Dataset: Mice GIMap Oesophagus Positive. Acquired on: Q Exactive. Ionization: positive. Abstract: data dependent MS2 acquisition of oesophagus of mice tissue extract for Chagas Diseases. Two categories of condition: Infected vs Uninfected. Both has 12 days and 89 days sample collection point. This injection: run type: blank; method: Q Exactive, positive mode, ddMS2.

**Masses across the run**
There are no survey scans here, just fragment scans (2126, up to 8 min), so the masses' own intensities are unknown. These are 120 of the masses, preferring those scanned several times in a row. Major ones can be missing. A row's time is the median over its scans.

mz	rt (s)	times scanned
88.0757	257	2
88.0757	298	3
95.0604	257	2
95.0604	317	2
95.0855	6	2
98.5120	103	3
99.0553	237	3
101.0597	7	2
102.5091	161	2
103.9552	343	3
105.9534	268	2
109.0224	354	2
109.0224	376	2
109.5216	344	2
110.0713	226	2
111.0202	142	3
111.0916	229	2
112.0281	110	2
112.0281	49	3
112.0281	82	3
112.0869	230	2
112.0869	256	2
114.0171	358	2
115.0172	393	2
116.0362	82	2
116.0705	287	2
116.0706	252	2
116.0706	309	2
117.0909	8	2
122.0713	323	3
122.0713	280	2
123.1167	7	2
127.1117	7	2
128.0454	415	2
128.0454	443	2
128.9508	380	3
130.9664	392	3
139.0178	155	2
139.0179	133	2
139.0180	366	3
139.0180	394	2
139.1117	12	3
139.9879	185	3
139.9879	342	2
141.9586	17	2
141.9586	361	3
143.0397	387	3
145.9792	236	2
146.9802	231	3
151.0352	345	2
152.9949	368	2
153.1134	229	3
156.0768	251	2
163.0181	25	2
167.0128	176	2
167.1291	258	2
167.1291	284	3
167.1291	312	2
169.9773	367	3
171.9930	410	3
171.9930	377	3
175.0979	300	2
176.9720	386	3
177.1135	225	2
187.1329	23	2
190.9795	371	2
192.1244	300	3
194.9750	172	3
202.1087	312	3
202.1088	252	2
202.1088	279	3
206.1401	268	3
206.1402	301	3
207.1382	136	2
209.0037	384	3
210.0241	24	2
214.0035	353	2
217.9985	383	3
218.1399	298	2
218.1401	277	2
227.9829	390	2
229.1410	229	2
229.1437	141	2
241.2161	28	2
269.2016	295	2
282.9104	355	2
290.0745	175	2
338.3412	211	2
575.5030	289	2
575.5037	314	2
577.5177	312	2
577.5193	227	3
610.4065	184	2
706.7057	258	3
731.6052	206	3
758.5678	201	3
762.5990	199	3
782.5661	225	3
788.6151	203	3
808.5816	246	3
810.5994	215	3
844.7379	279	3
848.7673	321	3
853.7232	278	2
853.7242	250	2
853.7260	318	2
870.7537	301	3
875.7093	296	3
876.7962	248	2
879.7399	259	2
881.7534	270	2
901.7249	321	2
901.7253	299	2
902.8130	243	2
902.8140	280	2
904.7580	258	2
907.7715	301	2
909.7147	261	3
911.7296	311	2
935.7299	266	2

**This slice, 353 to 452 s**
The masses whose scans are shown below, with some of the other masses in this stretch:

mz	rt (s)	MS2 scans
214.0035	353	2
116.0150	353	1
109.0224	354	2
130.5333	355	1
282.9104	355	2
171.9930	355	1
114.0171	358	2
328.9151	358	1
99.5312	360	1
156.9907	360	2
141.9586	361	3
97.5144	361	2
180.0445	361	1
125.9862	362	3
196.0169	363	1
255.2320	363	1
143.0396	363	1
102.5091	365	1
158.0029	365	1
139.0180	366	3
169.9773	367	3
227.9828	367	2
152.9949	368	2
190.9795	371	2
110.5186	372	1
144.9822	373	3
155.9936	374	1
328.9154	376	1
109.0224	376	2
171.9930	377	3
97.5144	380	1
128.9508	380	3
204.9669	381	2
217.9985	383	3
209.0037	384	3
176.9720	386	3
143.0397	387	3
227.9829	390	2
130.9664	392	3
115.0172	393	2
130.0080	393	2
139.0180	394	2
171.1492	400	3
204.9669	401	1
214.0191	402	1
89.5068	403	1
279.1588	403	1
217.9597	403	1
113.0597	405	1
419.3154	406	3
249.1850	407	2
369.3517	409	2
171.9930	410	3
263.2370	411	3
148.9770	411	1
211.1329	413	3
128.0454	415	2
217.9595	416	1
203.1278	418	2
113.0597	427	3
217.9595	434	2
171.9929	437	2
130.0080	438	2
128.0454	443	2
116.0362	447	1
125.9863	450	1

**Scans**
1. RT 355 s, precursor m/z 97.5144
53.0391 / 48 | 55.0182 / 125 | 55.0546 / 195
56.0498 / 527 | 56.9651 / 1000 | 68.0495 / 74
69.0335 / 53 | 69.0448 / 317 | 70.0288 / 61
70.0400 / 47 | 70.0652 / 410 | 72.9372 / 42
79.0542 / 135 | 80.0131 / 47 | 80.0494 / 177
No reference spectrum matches. Formula: undetermined.

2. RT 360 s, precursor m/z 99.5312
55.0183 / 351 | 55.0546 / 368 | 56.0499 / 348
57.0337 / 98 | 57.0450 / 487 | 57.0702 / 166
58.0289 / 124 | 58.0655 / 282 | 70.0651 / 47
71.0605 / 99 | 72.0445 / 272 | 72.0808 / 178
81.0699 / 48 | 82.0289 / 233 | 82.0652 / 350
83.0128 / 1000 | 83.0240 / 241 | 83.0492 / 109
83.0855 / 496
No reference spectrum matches. Formula: undetermined.

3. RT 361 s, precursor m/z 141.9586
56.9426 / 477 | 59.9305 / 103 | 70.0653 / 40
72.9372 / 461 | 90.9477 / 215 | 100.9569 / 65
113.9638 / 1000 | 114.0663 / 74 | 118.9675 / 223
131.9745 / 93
Reads as inorganic or metal-containing ion. (p = 0.80)

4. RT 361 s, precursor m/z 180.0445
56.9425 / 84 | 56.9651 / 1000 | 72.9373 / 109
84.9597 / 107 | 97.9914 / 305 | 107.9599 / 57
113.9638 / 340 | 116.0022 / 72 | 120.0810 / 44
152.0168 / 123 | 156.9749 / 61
Likely calcium adduct ion: CaC6H10N3O+. (p = 0.77)

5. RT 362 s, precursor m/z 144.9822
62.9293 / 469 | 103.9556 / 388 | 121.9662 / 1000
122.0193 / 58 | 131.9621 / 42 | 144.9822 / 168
Reads as inorganic or metal-containing ion. (p = 0.80)

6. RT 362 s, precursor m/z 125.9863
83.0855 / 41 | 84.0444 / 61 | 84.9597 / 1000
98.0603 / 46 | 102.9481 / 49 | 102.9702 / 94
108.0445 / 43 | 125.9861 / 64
Likely calcium adduct ion: CaC3H4NO2+. (p = 0.65)

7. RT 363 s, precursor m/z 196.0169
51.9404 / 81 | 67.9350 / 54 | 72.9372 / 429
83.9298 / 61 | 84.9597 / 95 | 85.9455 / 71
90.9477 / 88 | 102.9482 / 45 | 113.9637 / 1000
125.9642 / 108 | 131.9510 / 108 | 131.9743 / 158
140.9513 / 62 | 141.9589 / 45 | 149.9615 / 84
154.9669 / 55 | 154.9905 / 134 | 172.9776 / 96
Reads as inorganic or metal-containing ion. (p = 0.80)

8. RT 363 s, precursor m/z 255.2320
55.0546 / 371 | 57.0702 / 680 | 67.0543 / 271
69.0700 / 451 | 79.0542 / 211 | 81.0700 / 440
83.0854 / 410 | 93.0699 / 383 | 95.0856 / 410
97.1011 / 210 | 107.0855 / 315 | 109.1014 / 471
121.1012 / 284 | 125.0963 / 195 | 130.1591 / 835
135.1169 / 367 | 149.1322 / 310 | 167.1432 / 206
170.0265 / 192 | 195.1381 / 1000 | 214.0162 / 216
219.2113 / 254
Assigned ions: 109.1014 C8H13+, 81.0700 C6H9+, 69.0700 C5H9+, 57.0702 C4H9+. The ion is C16H31O2+. (p = 1.00)

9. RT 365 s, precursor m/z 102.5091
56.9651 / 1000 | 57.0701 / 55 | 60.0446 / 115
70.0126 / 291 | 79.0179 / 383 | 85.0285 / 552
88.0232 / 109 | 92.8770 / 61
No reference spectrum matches. Formula: undetermined.

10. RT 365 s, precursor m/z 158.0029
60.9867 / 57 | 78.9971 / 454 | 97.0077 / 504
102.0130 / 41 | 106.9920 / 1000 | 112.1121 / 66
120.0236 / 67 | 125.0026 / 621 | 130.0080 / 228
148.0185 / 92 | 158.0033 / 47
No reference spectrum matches. Formula: undetermined. Neutral losses: CO to 130.0080.

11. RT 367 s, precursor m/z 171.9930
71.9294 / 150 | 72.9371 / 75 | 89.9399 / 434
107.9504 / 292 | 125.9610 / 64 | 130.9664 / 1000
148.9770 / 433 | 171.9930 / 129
Reads as inorganic or metal-containing ion. (p = 0.80)

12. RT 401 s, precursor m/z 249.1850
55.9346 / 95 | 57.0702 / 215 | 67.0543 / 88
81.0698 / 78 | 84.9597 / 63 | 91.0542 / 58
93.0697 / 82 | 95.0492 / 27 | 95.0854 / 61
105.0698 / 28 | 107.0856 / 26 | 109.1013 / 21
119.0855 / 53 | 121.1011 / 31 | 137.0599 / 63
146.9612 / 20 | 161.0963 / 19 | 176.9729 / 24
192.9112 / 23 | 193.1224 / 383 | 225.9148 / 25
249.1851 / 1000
Fragment formulas: 193.1224 C12H17O2+, 137.0599 C8H9O2+, 93.0697 C7H9+, 81.0698 C6H9+, 67.0543 C5H7+, 57.0702 C4H9+. C16H25O2+; most likely C16H24O2 as [M+H]+. No structure assigned. (p = 0.92).
Structure candidates for C16H24O2 [M+H]+, most likely first:
  40% 3',5'-Bis(tert-butyl)-4'-hydroxyacetophenone, CC(=O)c1cc(C(C)(C)C)c(O)c(C(C)(C)C)c1
  4% COC=C1C=CC(=O)C(C(C)(C)C)=C1C(C)(C)C
  4% 3,5-ditert-butyl-4-methylbenzoic acid, Cc1c(C(C)(C)C)cc(C(=O)O)cc1C(C)(C)C
  52% none of these

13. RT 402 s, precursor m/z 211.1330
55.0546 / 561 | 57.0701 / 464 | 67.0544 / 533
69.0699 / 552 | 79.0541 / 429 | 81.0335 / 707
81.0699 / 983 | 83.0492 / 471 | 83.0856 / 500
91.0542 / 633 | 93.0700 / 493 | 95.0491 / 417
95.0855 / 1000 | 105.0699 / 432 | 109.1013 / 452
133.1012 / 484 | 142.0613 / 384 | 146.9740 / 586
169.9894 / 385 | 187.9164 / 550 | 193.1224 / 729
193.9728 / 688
Fragments: 193.1224 C12H17O2+, 95.0855 C7H11+, 81.0699 C6H9+. The ion is C12H19O3+. (p = 1.00)

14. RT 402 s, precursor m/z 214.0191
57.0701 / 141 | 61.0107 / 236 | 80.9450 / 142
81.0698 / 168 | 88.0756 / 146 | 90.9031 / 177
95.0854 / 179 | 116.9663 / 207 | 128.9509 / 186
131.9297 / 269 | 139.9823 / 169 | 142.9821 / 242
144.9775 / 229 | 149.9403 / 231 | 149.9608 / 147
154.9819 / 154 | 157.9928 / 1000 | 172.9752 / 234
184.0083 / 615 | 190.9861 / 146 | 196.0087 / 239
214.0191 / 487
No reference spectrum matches. Formula: undetermined. Neutral losses: H2O to 196.0087, CH2O to 184.0083.

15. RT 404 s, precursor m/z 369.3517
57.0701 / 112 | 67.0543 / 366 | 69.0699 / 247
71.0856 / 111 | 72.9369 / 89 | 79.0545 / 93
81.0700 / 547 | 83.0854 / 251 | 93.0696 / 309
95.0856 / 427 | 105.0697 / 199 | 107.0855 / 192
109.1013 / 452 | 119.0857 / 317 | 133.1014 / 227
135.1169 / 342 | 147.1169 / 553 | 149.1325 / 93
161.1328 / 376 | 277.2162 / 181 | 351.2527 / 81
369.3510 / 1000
Assigned ions: 147.1169 C11H15+, 109.1013 C8H13+, 81.0700 C6H9+. The ion is C27H45+. (p = 1.00)

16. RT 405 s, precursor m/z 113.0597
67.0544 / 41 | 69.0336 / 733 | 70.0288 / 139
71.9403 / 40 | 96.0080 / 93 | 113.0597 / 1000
Assigned product ions: 69.0336 C4H5O+, 67.0544 C5H7+. The ion is C6H9O2+. (p = 0.99). Class: Carboxylic acids and derivatives.
Structure candidates for C6H10O3 [M+H-H2O]+, most likely first:
  37% (Hydroxyethyl)methacrylate, C=C(C)C(=O)OCCO
  63% none of these

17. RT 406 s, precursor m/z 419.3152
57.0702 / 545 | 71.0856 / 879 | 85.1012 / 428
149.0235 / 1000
Fragments: 149.0235 C8H5O3+, 85.1012 C6H13+, 71.0856 C5H11+, 57.0702 C4H9+. Formula C26H42O4 ([M+H]+), rings plus double bonds: 6. No structure assigned.

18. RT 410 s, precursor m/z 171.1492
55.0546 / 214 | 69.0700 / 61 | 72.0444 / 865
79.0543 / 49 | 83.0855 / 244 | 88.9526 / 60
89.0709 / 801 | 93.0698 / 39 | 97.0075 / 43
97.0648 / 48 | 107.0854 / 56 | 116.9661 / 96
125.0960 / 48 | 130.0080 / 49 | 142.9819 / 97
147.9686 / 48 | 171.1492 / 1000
Peaks explained: 89.0709 C3H9N2O+, 83.0855 C6H11+, 72.0444 C3H6NO+, 55.0546 C4H7+. C9H19N2O+; most likely C9H18N2O as [M+H]+. No structure assigned. (p = 0.90).
Structure candidates for C9H18N2O [M+H]+, most likely first:
  24% 3-Cyclohexyl-1,1-dimethylurea, CN(C)C(=O)NC1CCCCC1
  76% none of these

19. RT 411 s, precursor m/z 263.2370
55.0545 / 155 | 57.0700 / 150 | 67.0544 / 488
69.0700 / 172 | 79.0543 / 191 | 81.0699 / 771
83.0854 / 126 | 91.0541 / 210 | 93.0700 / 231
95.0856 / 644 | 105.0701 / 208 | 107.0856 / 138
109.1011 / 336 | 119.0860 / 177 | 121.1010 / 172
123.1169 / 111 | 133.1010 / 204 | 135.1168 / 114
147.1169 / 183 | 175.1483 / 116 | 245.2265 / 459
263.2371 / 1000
Assigned product ions: 245.2265 C18H29+, 95.0856 C7H11+, 81.0699 C6H9+, 67.0544 C5H7+. The ion is C18H31O+. (p = 1.00) Class: Fatty Acyls.

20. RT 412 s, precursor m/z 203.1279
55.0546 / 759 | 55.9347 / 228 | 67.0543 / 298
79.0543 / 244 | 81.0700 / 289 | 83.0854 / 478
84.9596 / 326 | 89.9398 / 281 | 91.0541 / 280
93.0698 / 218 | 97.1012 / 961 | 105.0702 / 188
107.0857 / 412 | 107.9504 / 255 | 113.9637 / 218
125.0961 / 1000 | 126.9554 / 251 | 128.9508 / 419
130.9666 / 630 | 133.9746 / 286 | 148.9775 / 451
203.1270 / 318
Fragment formulas: 125.0961 C8H13O+, 97.1012 C7H13+, 55.0546 C4H7+. C10H19O4+; most likely C10H18O4 as [M+H]+. No structure assigned. (p = 0.95).
Structure candidates for C10H18O4 [M+H]+, most likely first:
  38% COC(=O)CCCCCCCC(=O)O
  21% Sebacic acid, O=C(O)CCCCCCCCC(=O)O
  41% none of these

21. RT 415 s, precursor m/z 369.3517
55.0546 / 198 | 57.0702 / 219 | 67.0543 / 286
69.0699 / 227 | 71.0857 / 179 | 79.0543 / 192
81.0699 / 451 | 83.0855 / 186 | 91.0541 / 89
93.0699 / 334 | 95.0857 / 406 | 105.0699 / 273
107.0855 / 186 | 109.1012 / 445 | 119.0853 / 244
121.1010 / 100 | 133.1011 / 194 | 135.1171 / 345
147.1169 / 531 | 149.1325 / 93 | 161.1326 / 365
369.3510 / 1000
Fragment formulas: 161.1326 C12H17+, 147.1169 C11H15+, 135.1171 C10H15+, 109.1012 C8H13+, 95.0857 C7H11+, 81.0699 C6H9+. The ion is C27H45+. (p = 1.00)

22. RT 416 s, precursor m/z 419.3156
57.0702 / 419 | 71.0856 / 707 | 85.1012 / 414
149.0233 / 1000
Fragment formulas: 149.0233 C8H5O3+, 85.1012 C6H13+, 71.0856 C5H11+, 57.0702 C4H9+. Formula only (level 4): C26H42O4, [M+H]+.

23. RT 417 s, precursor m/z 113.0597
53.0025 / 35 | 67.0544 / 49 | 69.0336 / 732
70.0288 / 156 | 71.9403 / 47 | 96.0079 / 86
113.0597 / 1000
Assigned product ions: 69.0336 C4H5O+, 67.0544 C5H7+. The ion is C6H9O2+. (p = 1.00).
Structure candidates for C6H10O3 [M+H-H2O]+, most likely first:
  33% (Hydroxyethyl)methacrylate, C=C(C)C(=O)OCCO
  67% none of these

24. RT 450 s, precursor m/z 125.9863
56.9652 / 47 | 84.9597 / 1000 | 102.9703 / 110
Likely calcium adduct ion: CaC3H4NO2+. (p = 0.65)

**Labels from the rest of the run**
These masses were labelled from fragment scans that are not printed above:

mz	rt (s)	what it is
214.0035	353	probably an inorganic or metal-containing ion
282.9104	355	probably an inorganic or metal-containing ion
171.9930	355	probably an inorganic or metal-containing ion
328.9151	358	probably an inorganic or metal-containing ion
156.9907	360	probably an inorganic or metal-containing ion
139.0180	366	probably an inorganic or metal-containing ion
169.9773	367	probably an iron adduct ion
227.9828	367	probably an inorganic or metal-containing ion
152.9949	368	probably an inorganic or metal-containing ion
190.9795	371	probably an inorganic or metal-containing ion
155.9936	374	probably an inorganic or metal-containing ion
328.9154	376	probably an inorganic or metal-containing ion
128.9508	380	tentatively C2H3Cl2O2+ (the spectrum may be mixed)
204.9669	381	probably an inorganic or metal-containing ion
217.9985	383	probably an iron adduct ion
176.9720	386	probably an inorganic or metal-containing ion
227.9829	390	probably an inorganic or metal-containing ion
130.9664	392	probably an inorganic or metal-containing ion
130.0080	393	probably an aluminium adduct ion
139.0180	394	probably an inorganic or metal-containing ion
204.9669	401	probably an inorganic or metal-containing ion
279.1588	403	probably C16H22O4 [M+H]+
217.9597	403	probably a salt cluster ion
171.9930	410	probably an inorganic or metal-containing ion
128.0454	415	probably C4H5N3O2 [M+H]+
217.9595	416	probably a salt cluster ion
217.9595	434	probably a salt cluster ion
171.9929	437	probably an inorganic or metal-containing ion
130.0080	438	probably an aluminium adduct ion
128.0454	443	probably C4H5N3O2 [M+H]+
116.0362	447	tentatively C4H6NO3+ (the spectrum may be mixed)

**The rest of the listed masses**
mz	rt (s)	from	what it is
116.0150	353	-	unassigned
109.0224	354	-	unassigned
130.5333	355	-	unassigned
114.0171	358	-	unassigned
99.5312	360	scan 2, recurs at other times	unassigned (perhaps background, or a peak's tail)
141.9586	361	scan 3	probably an inorganic or metal-containing ion
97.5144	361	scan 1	unassigned
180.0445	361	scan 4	probably a calcium adduct ion
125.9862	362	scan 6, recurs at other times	probably a calcium adduct ion (perhaps background, or a peak's tail)
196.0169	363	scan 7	probably an inorganic or metal-containing ion
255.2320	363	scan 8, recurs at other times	C16H31O2+ (perhaps background, or a peak's tail)
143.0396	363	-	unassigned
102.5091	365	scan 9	unassigned
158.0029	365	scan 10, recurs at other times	unassigned (perhaps background, or a peak's tail)
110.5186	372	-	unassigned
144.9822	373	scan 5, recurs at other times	probably an inorganic or metal-containing ion (perhaps background, or a peak's tail)
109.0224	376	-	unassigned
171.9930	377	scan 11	probably an inorganic or metal-containing ion
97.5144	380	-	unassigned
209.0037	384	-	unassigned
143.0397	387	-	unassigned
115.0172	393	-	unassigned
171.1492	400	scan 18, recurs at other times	probably C9H18N2O [M+H]+ (perhaps background, or a peak's tail)
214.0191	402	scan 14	unassigned
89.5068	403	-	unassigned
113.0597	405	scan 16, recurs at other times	C6H9O2+ (perhaps background, or a peak's tail)
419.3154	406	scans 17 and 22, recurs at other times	probably C26H42O4 [M+H]+ (perhaps background, or a peak's tail)
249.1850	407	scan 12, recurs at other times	probably C16H24O2 [M+H]+ (perhaps background, or a peak's tail)
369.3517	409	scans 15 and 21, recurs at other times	C27H45+ (perhaps background, or a peak's tail)
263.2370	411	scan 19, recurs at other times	C18H31O+ (perhaps background, or a peak's tail)
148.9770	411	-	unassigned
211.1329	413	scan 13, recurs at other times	C12H19O3+ (perhaps background, or a peak's tail)
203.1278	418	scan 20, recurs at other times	probably C10H18O4 [M+H]+ (perhaps background, or a peak's tail)
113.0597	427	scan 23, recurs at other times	C6H9O2+ (perhaps background, or a peak's tail)
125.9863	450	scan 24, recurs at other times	probably a calcium adduct ion (perhaps background, or a peak's tail)